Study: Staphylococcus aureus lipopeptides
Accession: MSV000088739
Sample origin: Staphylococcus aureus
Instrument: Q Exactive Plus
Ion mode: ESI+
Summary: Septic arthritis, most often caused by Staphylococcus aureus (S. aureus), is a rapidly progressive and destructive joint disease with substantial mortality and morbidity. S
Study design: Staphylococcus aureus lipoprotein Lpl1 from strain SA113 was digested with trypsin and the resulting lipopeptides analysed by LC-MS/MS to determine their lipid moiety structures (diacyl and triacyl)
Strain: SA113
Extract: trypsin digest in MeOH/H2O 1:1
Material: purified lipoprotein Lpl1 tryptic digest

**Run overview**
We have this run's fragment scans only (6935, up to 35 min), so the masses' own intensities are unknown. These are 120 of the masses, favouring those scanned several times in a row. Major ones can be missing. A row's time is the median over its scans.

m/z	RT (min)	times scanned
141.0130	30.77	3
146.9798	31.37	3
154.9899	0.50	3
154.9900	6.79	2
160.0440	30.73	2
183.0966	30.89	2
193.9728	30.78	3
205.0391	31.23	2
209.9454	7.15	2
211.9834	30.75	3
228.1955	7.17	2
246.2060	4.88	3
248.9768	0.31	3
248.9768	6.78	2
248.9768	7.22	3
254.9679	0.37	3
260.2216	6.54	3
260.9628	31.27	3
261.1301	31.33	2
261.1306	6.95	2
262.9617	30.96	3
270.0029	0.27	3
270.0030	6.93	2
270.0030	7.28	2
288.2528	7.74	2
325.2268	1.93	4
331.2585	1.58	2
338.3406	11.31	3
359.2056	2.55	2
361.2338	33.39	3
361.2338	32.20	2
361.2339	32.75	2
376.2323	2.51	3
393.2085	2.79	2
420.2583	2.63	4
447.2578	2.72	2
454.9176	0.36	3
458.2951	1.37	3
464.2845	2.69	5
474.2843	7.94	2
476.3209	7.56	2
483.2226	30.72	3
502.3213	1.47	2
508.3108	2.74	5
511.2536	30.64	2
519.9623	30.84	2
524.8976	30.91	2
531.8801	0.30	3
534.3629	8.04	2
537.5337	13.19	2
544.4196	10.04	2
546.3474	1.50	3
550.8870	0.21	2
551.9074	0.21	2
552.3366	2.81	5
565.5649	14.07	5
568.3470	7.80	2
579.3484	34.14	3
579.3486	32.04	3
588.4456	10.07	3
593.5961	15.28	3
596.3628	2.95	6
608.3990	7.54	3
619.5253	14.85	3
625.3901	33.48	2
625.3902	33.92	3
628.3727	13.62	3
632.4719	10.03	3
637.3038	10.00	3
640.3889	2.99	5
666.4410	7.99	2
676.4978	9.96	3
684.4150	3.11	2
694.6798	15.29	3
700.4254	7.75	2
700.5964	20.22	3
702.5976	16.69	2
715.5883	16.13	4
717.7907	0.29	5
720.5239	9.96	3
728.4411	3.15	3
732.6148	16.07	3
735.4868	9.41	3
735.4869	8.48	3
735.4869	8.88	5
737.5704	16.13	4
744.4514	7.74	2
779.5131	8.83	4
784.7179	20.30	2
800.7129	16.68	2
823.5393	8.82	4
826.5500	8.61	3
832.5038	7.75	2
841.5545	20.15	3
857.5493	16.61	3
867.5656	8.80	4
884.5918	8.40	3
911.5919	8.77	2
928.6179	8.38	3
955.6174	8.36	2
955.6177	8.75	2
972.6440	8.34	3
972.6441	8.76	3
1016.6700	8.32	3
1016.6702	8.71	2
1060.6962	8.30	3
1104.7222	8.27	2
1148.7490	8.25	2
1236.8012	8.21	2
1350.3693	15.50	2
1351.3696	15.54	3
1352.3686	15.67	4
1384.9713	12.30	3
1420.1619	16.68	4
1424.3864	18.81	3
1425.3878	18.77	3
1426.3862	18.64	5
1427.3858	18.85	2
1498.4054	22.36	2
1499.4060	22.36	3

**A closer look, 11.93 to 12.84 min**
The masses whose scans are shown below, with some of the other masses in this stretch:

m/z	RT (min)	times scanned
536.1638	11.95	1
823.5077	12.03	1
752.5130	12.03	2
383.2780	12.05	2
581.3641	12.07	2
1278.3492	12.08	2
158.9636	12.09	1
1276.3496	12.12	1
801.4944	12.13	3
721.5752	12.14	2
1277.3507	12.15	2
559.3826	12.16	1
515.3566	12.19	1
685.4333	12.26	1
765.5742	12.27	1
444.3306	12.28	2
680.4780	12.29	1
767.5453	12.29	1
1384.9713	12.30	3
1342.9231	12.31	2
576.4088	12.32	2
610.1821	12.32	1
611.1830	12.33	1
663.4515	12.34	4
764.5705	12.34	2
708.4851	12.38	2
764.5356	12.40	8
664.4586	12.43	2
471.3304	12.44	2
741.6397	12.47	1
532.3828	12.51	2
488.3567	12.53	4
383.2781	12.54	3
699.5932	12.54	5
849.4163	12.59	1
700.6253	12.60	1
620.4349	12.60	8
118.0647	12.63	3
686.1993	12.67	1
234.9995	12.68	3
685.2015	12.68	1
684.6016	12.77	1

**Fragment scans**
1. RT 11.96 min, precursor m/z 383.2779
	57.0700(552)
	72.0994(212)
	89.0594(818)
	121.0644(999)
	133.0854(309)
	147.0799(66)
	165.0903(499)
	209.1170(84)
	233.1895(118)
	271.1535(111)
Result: Likely Triton X-45(n=4), CC(C)(C)CC(C)(C)c1ccc(OCCOCCOCCOCCO)cc1 (C22H38O5, [M+H]+). Confidence 0.76. Likely class: Benzene and substituted derivatives.
Annotated peaks: 57.0700 C4H9+ (piece *C(C)(C)C); 121.0644 C8H9O+; 147.0799 C10H11O+; 165.0903 C10H13O2+; 209.1170 C12H17O3+; 233.1895 C16H25O+ (piece *CCOc1ccc(C(C)(C)CC(C)(C)C)cc1); 271.1535 C14H23O5+ (piece *c1ccc(OCCOCCOCCOCCO)cc1)
Chance of each structure for C22H38O5 [M+H]+: Triton X-45(n=4), CC(C)(C)CC(C)(C)c1ccc(OCCOCCOCCOCCO)cc1 76%; none of these 24%

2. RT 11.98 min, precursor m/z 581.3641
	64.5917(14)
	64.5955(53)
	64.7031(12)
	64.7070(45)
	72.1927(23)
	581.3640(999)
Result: Ion formula C30H54NaO9+; adduct and structure open. Another ion of the same compound would help confirm this.

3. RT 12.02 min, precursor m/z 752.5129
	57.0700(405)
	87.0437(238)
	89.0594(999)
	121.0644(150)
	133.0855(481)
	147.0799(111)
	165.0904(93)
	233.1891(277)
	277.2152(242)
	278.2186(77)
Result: Likely CC(C)(C)CC(C)(C)c1ccc(OCCOCCOCCOCCOCCOCCOCCOCCOCCOCCOCCOCCO)cc1 (C38H70O13, [M+NH4]+). Confidence 0.75. Likely class: Benzene and substituted derivatives.
Annotated peaks: 57.0700 C4H9+ (piece *C(C)(C)C); 87.0437 C4H7O2+; 89.0594 C4H9O2+ (piece *CCOCCO); 121.0644 C8H9O+; 133.0855 C6H13O3+ (piece *CCOCCOCCO); 147.0799 C10H11O+; 165.0904 C10H13O2+; 233.1891 C16H25O+ (piece *CCOc1ccc(C(C)(C)CC(C)(C)C)cc1); 277.2152 C18H29O2+ (piece *CCOCCOc1ccc(C(C)(C)CC(C)(C)C)cc1)
Chance of each structure for C38H70O13 [M+NH4]+: CC(C)(C)CC(C)(C)c1ccc(OCCOCCOCCOCCOCCOCCOCCOCCOCCOCCOCCOCCO)cc1 75%; CCCCCCCCc1ccc(OCCOCCOCCOCCOCCOCCOCCOCCOCCOCCOCCOCCO)cc1 4%; none of these 21%

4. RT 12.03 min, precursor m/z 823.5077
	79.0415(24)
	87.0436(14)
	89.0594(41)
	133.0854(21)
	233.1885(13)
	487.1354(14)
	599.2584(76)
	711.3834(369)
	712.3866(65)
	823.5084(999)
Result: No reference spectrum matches. Formula: undetermined. Low-mass fragments fit 133.0854 C6H13O3+, 89.0594 C4H9O2+.

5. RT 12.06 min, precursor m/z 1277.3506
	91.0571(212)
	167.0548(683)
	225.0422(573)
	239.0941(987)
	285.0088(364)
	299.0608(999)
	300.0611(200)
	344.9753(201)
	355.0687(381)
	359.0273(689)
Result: Reads as siloxane background ion. Confidence 0.95.

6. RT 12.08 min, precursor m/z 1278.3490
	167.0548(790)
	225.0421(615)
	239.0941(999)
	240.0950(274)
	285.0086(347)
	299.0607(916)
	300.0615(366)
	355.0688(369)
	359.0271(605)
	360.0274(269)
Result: Reads as siloxane background ion. Confidence 0.95.

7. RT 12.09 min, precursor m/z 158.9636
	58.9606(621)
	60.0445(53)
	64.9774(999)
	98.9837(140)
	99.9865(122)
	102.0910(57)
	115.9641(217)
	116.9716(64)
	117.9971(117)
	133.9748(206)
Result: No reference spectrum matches. Formula: undetermined.

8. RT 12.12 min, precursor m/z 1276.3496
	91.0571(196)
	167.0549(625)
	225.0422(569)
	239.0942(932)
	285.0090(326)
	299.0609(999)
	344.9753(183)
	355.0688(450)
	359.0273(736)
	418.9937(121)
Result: Reads as siloxane background ion. Confidence 0.95.

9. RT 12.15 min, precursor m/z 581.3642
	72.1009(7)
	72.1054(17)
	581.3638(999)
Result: Ion formula C30H54NaO9+; adduct and structure open. Another ion of the same compound would help confirm this.

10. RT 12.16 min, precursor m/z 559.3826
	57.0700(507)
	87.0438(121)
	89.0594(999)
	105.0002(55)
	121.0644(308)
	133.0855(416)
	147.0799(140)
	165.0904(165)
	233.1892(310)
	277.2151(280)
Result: Likely Anapoe-X-114, CC(C)(C)CC(C)(C)c1ccc(OCCOCCOCCOCCOCCOCCOCCOCCO)cc1 (C30H54O9, [M+H]+). Confidence 0.70. Likely class: Benzene and substituted derivatives.
Annotated peaks: 57.0700 C4H9+ (piece *C(C)(C)C); 87.0438 C4H7O2+; 89.0594 C4H9O2+ (piece *CCOCCO); 121.0644 C8H9O+; 133.0855 C6H13O3+ (piece *CCOCCOCCO); 147.0799 C10H11O+; 165.0904 C10H13O2+; 233.1892 C16H25O+ (piece *CCOc1ccc(C(C)(C)CC(C)(C)C)cc1); 277.2151 C18H29O2+ (piece *CCOCCOc1ccc(C(C)(C)CC(C)(C)C)cc1)
Chance of each structure for C30H54O9 [M+H]+: Anapoe-X-114, CC(C)(C)CC(C)(C)c1ccc(OCCOCCOCCOCCOCCOCCOCCOCCO)cc1 70%; none of these 30%

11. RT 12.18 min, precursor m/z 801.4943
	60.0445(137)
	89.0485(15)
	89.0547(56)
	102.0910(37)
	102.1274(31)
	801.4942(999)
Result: Ion formula C40H74NaO14+; adduct and structure open. Another ion of the same compound would help confirm this.

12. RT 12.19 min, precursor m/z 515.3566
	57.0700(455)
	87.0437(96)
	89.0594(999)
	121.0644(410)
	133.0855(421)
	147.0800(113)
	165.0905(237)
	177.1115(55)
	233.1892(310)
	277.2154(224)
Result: Likely CC(C)(C)CC(C)(C)c1ccc(OCCOCCOCCOCCOCCOCCOCCO)cc1 (C28H50O8, [M+H]+). Confidence 0.72.
Annotated peaks: 57.0700 C4H9+ (piece *C(C)(C)C); 87.0437 C4H7O2+; 121.0644 C8H9O+; 147.0800 C10H11O+; 165.0905 C10H13O2+; 233.1892 C16H25O+ (piece *CCOc1ccc(C(C)(C)CC(C)(C)C)cc1); 277.2154 C18H29O2+ (piece *CCOCCOc1ccc(C(C)(C)CC(C)(C)C)cc1)
Chance of each structure for C28H50O8 [M+H]+: CC(C)(C)CC(C)(C)c1ccc(OCCOCCOCCOCCOCCOCCOCCO)cc1 72%; none of these 28%

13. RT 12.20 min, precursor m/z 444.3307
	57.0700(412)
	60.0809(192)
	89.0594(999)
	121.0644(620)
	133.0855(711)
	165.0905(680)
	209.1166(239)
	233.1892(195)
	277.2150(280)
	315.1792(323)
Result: Likely CC(C)(C)CC(C)(C)c1ccc(OCCOCCOCCOCCOCCO)cc1 (C24H42O6, [M+NH4]+). Confidence 0.76. Likely class: Benzene and substituted derivatives.
Annotated peaks: 57.0700 C4H9+ (piece *C(C)(C)C); 121.0644 C8H9O+; 165.0905 C10H13O2+; 209.1166 C12H17O3+; 233.1892 C16H25O+ (piece *CCOc1ccc(C(C)(C)CC(C)(C)C)cc1); 315.1792 C16H27O6+ (piece *c1ccc(OCCOCCOCCOCCOCCO)cc1)
Chance of each structure for C24H42O6 [M+NH4]+: CC(C)(C)CC(C)(C)c1ccc(OCCOCCOCCOCCOCCO)cc1 76%; none of these 24%

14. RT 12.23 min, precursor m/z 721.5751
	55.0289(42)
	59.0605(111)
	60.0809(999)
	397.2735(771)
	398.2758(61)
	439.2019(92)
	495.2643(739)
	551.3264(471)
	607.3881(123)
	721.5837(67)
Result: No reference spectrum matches. Formula: undetermined. Low-mass fragments fit 60.0809 C3H10N+, 59.0605 C2H7N2+.

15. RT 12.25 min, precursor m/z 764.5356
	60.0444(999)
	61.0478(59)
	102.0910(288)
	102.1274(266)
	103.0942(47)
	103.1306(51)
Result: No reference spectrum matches. Formula: undetermined. Low-mass fragments fit 102.1274 C6H16N+, 102.0910 C5H12NO+, 60.0444 C2H6NO+.

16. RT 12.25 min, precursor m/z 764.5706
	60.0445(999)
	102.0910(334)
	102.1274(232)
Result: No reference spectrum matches. Formula: undetermined. Low-mass fragments fit 102.1274 C6H16N+, 102.0910 C5H12NO+, 60.0445 C2H6NO+.

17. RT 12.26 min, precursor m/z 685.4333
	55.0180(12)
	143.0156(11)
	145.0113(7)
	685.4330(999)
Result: Best ion formula, uncertain: C42H63NaO4P+. Another ion of the same compound would help confirm this.

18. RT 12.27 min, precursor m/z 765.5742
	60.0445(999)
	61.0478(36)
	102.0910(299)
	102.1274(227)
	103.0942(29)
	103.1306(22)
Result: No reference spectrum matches. Formula: undetermined. Low-mass fragments fit 102.1274 C6H16N+, 102.0910 C5H12NO+, 60.0445 C2H6NO+.

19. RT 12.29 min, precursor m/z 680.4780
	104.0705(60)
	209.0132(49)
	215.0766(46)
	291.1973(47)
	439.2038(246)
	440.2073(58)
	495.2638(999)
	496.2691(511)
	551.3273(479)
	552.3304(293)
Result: [M+NH4]+ of C42H63O4P; a weak lead is Tris(2,4-di-tert-butylphenyl)phosphate, CC(C)(C)c1ccc(OP(=O)(Oc2ccc(C(C)(C)C)cc2C(C)(C)C)Oc2ccc(C(C)(C)C)cc2C(C)(C)C)c(C(C)(C)C)c1 or something close to it. Confidence 0.65.
Annotated peaks: 495.2638 C30H40O4P+; 551.3273 C34H48O4P+
Chance of each structure for C42H63O4P [M+NH4]+: Tris(2,4-di-tert-butylphenyl)phosphate, CC(C)(C)c1ccc(OP(=O)(Oc2ccc(C(C)(C)C)cc2C(C)(C)C)Oc2ccc(C(C)(C)C)cc2C(C)(C)C)c(C(C)(C)C)c1 43%; tris(3,5-ditert-butylphenyl) phosphate, CC(C)(C)c1cc(OP(=O)(Oc2cc(C(C)(C)C)cc(C(C)(C)C)c2)Oc2cc(C(C)(C)C)cc(C(C)(C)C)c2)cc(C(C)(C)C)c1 5%; none of these 52%

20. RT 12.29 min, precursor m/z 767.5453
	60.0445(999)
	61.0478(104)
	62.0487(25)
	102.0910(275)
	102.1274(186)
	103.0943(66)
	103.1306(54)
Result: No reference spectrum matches. Formula: undetermined. Low-mass fragments fit 102.1274 C6H16N+, 102.0910 C5H12NO+, 60.0445 C2H6NO+.

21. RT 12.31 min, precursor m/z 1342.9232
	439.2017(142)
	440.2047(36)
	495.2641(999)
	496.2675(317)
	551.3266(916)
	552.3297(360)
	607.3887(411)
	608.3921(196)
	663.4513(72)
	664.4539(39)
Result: Elutes with scan 19, and the two masses fit one molecule, C42H63O4P, as [M+NH4]+ there and [2M+NH4]+ here. That would make the ion C84H130NO8P2+.

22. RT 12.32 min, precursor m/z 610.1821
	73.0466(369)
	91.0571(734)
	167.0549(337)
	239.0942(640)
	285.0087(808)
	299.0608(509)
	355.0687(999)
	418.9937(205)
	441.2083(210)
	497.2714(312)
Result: Reads as siloxane background ion. Confidence 0.95.

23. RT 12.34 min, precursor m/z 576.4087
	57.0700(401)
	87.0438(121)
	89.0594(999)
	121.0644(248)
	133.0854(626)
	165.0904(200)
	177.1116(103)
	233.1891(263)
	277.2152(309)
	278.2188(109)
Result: Likely Anapoe-X-114, CC(C)(C)CC(C)(C)c1ccc(OCCOCCOCCOCCOCCOCCOCCOCCO)cc1 (C30H54O9, [M+NH4]+). Confidence 0.72. Likely class: Benzene and substituted derivatives.
Annotated peaks: 57.0700 C4H9+ (piece *C(C)(C)C); 87.0438 C4H7O2+; 89.0594 C4H9O2+ (piece *CCOCCO); 121.0644 C8H9O+; 133.0854 C6H13O3+ (piece *CCOCCOCCO); 165.0904 C10H13O2+; 177.1116 C8H17O4+ (piece *CCOCCOCCOCCO); 233.1891 C16H25O+ (piece *CCOc1ccc(C(C)(C)CC(C)(C)C)cc1); 277.2152 C18H29O2+ (piece *CCOCCOc1ccc(C(C)(C)CC(C)(C)C)cc1)
Chance of each structure for C30H54O9 [M+NH4]+: Anapoe-X-114, CC(C)(C)CC(C)(C)c1ccc(OCCOCCOCCOCCOCCOCCOCCOCCO)cc1 72%; none of these 28%

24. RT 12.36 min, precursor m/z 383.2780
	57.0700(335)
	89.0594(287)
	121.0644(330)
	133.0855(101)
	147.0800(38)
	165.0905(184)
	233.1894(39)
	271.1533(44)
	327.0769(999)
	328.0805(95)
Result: Ion formula C22H39O5+; adduct and structure open. Confidence 1.00. Likely class: Benzene and substituted derivatives.
Annotated peaks: 57.0700 C4H9+; 121.0644 C8H9O+; 165.0905 C10H13O2+; 271.1533 C14H23O5+

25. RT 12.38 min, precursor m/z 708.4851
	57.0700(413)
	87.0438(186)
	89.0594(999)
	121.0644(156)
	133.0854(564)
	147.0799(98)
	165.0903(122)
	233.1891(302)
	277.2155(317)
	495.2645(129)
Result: Likely Octoxynol-11, CC(C)(C)CC(C)(C)c1ccc(OCCOCCOCCOCCOCCOCCOCCOCCOCCOCCOCCO)cc1 (C36H66O12, [M+NH4]+). Confidence 0.75. Likely class: Benzene and substituted derivatives.
Annotated peaks: 57.0700 C4H9+ (piece *C(C)(C)C); 87.0438 C4H7O2+; 89.0594 C4H9O2+ (piece *CCOCCO); 121.0644 C8H9O+; 133.0854 C6H13O3+ (piece *CCOCCOCCO); 147.0799 C10H11O+; 165.0903 C10H13O2+; 233.1891 C16H25O+ (piece *CCOc1ccc(C(C)(C)CC(C)(C)C)cc1); 277.2155 C18H29O2+ (piece *CCOCCOc1ccc(C(C)(C)CC(C)(C)C)cc1)
Chance of each structure for C36H66O12 [M+NH4]+: Octoxynol-11, CC(C)(C)CC(C)(C)c1ccc(OCCOCCOCCOCCOCCOCCOCCOCCOCCOCCOCCO)cc1 75%; CCCCCCCCc1ccc(OCCOCCOCCOCCOCCOCCOCCOCCOCCOCCOCCO)cc1 3%; none of these 22%

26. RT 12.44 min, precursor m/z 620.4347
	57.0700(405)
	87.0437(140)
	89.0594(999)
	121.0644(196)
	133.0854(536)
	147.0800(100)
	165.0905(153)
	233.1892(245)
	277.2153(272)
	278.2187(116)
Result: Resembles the [M+NH4]+ spectrum of Nonoxynol-9 (CCCCCCCCCc1ccc(OCCOCCOCCOCCOCCOCCOCCOCCOCCO)cc1, m/z 634.4525); the precursor differs by -CH2. (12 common, 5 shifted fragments) That gives C32H58O10 ([M+NH4]+). Most simply one CH2 fewer (demethylated form or lower homolog), position undetermined. The formula is firmer than the structure.
Annotated peaks: 57.0700 C4H9+; 87.0437 C4H7O2+; 89.0594 C4H9O2+; 121.0644 C8H9O+; 133.0854 C6H13O3+; 147.0800 C10H11O+; 165.0905 C10H13O2+; 233.1892 C16H25O+; 277.2153 C18H29O2+

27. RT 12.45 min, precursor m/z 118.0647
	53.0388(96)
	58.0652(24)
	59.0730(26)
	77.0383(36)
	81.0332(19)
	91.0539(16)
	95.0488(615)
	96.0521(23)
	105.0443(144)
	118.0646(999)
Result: Best ion formula, uncertain: C8H8N+.

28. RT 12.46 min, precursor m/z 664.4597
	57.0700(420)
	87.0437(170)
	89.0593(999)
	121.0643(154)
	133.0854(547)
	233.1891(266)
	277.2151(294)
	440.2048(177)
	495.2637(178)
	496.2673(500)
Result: Tentatively Oxtoxynol-10, CC(C)(C)CC(C)(C)c1ccc(OCCOCCOCCOCCOCCOCCOCCOCCOCCOCCO)cc1 (C34H62O11, [M+NH4]+). Confidence 0.54.
Annotated peaks: 57.0700 C4H9+; 87.0437 C4H7O2+; 89.0593 C4H9O2+; 121.0643 C8H9O+; 133.0854 C6H13O3+; 233.1891 C16H25O+; 277.2151 C18H29O2+
Chance of each structure for C34H62O11 [M+NH4]+: Oxtoxynol-10, CC(C)(C)CC(C)(C)c1ccc(OCCOCCOCCOCCOCCOCCOCCOCCOCCOCCO)cc1 54%; CCCCCCCCc1ccccc1OCCOCCOCCOCCOCCOCCOCCOCCOCCOCCO 3%; CCCCCC(C)(C)c1ccc(OCCOCCOCCOCCOCCOCCOCCOCCOCCOCCO)cc1 3%; none of these 40%

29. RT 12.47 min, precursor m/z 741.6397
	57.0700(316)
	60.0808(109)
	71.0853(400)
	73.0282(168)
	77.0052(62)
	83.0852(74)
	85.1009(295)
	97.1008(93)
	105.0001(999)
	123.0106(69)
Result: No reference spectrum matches. Formula: undetermined. Low-mass fragments fit 97.1008 C7H13+, 85.1009 C6H13+, 83.0852 C6H11+, 73.0282 C3H5O2+, 71.0853 C5H11+, 60.0808 C3H10N+, 57.0700 C4H9+.

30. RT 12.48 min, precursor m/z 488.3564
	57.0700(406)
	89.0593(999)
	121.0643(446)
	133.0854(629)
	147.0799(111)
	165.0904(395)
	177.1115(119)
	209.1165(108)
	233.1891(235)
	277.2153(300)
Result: [M+NH4]+ of C26H46O7; a weak lead is CC(C)(C)CC(C)(C)c1ccc(OCCOCCOCCOCCOCCOCCO)cc1 or something close to it. Confidence 0.52. Likely class: Benzene and substituted derivatives.
Annotated peaks: 57.0700 C4H9+; 121.0643 C8H9O+; 147.0799 C10H11O+; 165.0904 C10H13O2+; 209.1165 C12H17O3+; 233.1891 C16H25O+
Chance of each structure for C26H46O7 [M+NH4]+: CC(C)(C)CC(C)(C)c1ccc(OCCOCCOCCOCCOCCOCCO)cc1 41%; none of these 59%

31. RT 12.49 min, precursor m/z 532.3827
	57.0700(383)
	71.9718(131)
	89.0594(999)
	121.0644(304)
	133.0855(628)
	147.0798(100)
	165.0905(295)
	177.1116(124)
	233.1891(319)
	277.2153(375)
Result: Likely CC(C)(C)CC(C)(C)c1ccc(OCCOCCOCCOCCOCCOCCOCCO)cc1 (C28H50O8, [M+NH4]+). Confidence 0.78.
Annotated peaks: 57.0700 C4H9+ (piece *C(C)(C)C); 121.0644 C8H9O+; 147.0798 C10H11O+; 165.0905 C10H13O2+; 233.1891 C16H25O+ (piece *CCOc1ccc(C(C)(C)CC(C)(C)C)cc1); 277.2153 C18H29O2+ (piece *CCOCCOc1ccc(C(C)(C)CC(C)(C)C)cc1)
Chance of each structure for C28H50O8 [M+NH4]+: CC(C)(C)CC(C)(C)c1ccc(OCCOCCOCCOCCOCCOCCOCCO)cc1 78%; none of these 22%

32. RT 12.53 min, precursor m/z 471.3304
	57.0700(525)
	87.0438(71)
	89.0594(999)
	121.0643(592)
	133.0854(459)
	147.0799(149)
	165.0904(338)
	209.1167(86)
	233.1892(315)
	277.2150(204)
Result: Tentatively CC(C)(C)CC(C)(C)c1ccc(OCCOCCOCCOCCOCCOCCO)cc1 (C26H46O7, [M+H]+). Confidence 0.56. Likely class: Benzene and substituted derivatives.
Annotated peaks: 57.0700 C4H9+; 87.0438 C4H7O2+; 121.0643 C8H9O+; 147.0799 C10H11O+; 165.0904 C10H13O2+; 209.1167 C12H17O3+; 233.1892 C16H25O+; 277.2150 C18H29O2+
Chance of each structure for C26H46O7 [M+H]+: CC(C)(C)CC(C)(C)c1ccc(OCCOCCOCCOCCOCCOCCO)cc1 56%; none of these 44%

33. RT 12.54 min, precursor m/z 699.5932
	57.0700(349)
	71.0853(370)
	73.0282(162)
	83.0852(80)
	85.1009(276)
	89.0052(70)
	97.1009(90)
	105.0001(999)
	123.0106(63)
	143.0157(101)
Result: Best ion formula, uncertain: C42H83O5S+. Confidence 0.72.
Annotated peaks: 57.0700 C4H9+; 71.0853 C5H11+; 73.0282 C3H5O2+; 83.0852 C6H11+; 85.1009 C6H13+; 89.0052 C3H5OS+; 97.1009 C7H13+; 105.0001 C3H5O2S+; 123.0106 C3H7O3S+; 143.0157 C6H7O2S+

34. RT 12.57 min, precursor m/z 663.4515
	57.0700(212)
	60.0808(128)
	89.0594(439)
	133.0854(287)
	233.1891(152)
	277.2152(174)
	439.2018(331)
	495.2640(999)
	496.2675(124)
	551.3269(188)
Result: C42H64O4P+; most likely C42H63O4P as [M+H]+. No structure assigned. Confidence 0.95.
Annotated peaks: 57.0700 C4H9+; 233.1891 C16H25O+; 439.2018 C26H32O4P+; 495.2640 C30H40O4P+; 551.3269 C34H48O4P+
Chance of each structure for C42H63O4P [M+H]+: Tris(2,4-di-tert-butylphenyl)phosphate, CC(C)(C)c1ccc(OP(=O)(Oc2ccc(C(C)(C)C)cc2C(C)(C)C)Oc2ccc(C(C)(C)C)cc2C(C)(C)C)c(C(C)(C)C)c1 17%; tris(3,5-ditert-butylphenyl) phosphate, CC(C)(C)c1cc(OP(=O)(Oc2cc(C(C)(C)C)cc(C(C)(C)C)c2)Oc2cc(C(C)(C)C)cc(C(C)(C)C)c2)cc(C(C)(C)C)c1 6%; tris(2,5-ditert-butylphenyl) phosphate, CC(C)(C)c1ccc(C(C)(C)C)c(OP(=O)(Oc2cc(C(C)(C)C)ccc2C(C)(C)C)Oc2cc(C(C)(C)C)ccc2C(C)(C)C)c1 4%; none of these 73%

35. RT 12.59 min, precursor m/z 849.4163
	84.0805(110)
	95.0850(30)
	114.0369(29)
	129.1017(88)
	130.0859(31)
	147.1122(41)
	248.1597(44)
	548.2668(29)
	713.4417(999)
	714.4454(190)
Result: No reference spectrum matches. Formula: undetermined. Low-mass fragments fit 129.1017 C6H13N2O+, 84.0805 C5H10N+.

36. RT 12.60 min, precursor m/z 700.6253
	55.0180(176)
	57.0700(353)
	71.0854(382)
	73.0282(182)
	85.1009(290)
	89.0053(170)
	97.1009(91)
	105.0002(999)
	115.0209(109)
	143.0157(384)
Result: Best ion formula, uncertain: C42H86NO4S+. Confidence 0.52.
Annotated peaks: 55.0180 C3H3O+; 57.0700 C4H9+; 71.0854 C5H11+; 73.0282 C3H5O2+; 85.1009 C6H13+; 89.0053 C3H5OS+; 97.1009 C7H13+; 105.0002 C3H5O2S+; 115.0209 C5H7OS+; 143.0157 C6H7O2S+
Chance of each structure for C42H82O4S [M+NH4]+: octadecyl 3-(3-octadecoxy-3-oxopropyl)sulfanylpropanoate, CCCCCCCCCCCCCCCCCCOC(=O)CCSCCC(=O)OCCCCCCCCCCCCCCCCCC 22%; CC(C)CCCCCCCCCCCCCCCOC(=O)CCSCCC(=O)OCCCCCCCCCCCCCCCC(C)C 7%; CCCCCCCCC(CCCCCCCC)COC(=O)CCSCCC(=O)OCC(CCCCCCCC)CCCCCCCC 5%; CCCCCCCCCCC(CCCCCCCC)COC(=O)CCSCCC(=O)OCC(CCCCCC)CCCCCCCC 3%; none of these 63%

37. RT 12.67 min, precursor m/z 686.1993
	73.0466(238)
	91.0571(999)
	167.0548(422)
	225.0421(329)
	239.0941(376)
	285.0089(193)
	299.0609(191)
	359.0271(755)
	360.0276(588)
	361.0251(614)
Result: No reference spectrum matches. Formula: undetermined.

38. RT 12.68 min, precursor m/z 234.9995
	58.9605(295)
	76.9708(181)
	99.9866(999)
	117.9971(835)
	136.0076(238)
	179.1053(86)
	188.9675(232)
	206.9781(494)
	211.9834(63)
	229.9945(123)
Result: Reads as inorganic or metal-containing ion. Confidence 0.80.

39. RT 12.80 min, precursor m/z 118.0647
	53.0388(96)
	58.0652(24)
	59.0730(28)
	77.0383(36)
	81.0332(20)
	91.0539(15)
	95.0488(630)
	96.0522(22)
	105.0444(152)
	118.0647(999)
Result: Best ion formula, uncertain: C8H8N+.

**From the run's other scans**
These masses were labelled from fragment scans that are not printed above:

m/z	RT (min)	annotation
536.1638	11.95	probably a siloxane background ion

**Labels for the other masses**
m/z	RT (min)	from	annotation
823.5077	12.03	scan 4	no label
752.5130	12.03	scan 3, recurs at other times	likely CC(C)(C)CC(C)(C)c1ccc(OCCOCCOCCOCCOCCOCCOCCOCCOCCOCCOCCOCCO)cc1, C38H70O13 [M+NH4]+, usually a lab contaminant (perhaps background, or a peak's tail)
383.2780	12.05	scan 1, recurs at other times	likely Triton X-45(n=4), C22H38O5 [M+H]+, usually a lab contaminant (perhaps background, or a peak's tail)
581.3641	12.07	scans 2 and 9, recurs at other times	probably C30H54NaO9+ (perhaps background, or a peak's tail)
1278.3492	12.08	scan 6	probably a siloxane background ion
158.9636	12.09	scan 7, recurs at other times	no label (perhaps background, or a peak's tail)
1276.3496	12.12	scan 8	probably a siloxane background ion
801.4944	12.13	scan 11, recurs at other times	probably C40H74NaO14+ (perhaps background, or a peak's tail)
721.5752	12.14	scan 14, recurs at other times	no label (perhaps background, or a peak's tail)
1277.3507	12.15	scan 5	probably a siloxane background ion
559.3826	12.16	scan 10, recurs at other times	likely Anapoe-X-114, C30H54O9 [M+H]+, usually a lab contaminant (perhaps background, or a peak's tail)
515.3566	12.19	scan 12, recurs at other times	likely CC(C)(C)CC(C)(C)c1ccc(OCCOCCOCCOCCOCCOCCOCCO)cc1, C28H50O8 [M+H]+, usually a lab contaminant (perhaps background, or a peak's tail)
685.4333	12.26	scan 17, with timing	probably [M+Na]+ of the molecule that gives 680.4780 (tentatively Tris(2,4-di-tert-butylphenyl)phosphate or an isomer), usually a lab contaminant
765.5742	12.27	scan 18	no label
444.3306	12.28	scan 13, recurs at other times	likely CC(C)(C)CC(C)(C)c1ccc(OCCOCCOCCOCCOCCO)cc1, C24H42O6 [M+NH4]+, usually a lab contaminant (perhaps background, or a peak's tail)
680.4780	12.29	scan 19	tentatively Tris(2,4-di-tert-butylphenyl)phosphate or an isomer, C42H63O4P [M+NH4]+, usually a lab contaminant
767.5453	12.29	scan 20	no label
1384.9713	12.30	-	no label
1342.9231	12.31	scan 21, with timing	probably [2M+NH4]+ of the molecule that gives 680.4780 (tentatively Tris(2,4-di-tert-butylphenyl)phosphate or an isomer), usually a lab contaminant
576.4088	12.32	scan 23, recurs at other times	likely Anapoe-X-114, C30H54O9 [M+NH4]+, usually a lab contaminant (perhaps background, or a peak's tail)
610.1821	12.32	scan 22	probably a siloxane background ion
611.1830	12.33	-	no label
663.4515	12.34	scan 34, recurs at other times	probably C42H63O4P [M+H]+ (perhaps background, or a peak's tail)
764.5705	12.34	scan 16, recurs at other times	no label (perhaps background, or a peak's tail)
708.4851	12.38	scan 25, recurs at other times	likely Octoxynol-11, C36H66O12 [M+NH4]+, usually a lab contaminant (perhaps background, or a peak's tail)
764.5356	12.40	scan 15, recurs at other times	no label (perhaps background, or a peak's tail)
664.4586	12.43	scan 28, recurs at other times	tentatively Oxtoxynol-10, C34H62O11 [M+NH4]+, usually a lab contaminant (perhaps background, or a peak's tail)
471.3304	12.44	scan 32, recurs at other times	tentatively CC(C)(C)CC(C)(C)c1ccc(OCCOCCOCCOCCOCCOCCO)cc1, C26H46O7 [M+H]+, usually a lab contaminant (perhaps background, or a peak's tail)
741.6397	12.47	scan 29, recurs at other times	no label (perhaps background, or a peak's tail)
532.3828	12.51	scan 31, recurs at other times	likely CC(C)(C)CC(C)(C)c1ccc(OCCOCCOCCOCCOCCOCCOCCO)cc1, C28H50O8 [M+NH4]+, usually a lab contaminant (perhaps background, or a peak's tail)
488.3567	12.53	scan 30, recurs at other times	tentatively CC(C)(C)CC(C)(C)c1ccc(OCCOCCOCCOCCOCCOCCO)cc1 or an isomer, C26H46O7 [M+NH4]+, usually a lab contaminant (perhaps background, or a peak's tail)
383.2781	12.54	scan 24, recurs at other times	C22H39O5+ (perhaps background, or a peak's tail)
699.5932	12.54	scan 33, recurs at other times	tentatively C42H83O5S+ (perhaps background, or a peak's tail)
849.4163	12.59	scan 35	no label
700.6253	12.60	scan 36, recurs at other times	tentatively C42H86NO4S+ (perhaps background, or a peak's tail)
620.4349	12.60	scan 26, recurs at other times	probably C32H58O10 [M+NH4]+ (perhaps background, or a peak's tail)
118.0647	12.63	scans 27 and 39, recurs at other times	tentatively C8H8N+ (perhaps background, or a peak's tail)
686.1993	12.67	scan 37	no label
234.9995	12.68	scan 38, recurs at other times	probably an inorganic or metal-containing ion (perhaps background, or a peak's tail)
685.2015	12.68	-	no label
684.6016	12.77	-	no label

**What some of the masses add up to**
- At 12.29 min, 3 masses probably come from one molecule, tentatively Tris(2,4-di-tert-butylphenyl)phosphate or an isomer (C42H63O4P), usually a lab contaminant: 680.4780 [M+NH4]+, 685.4333 [M+Na]+ and 1342.9231 [2M+NH4]+.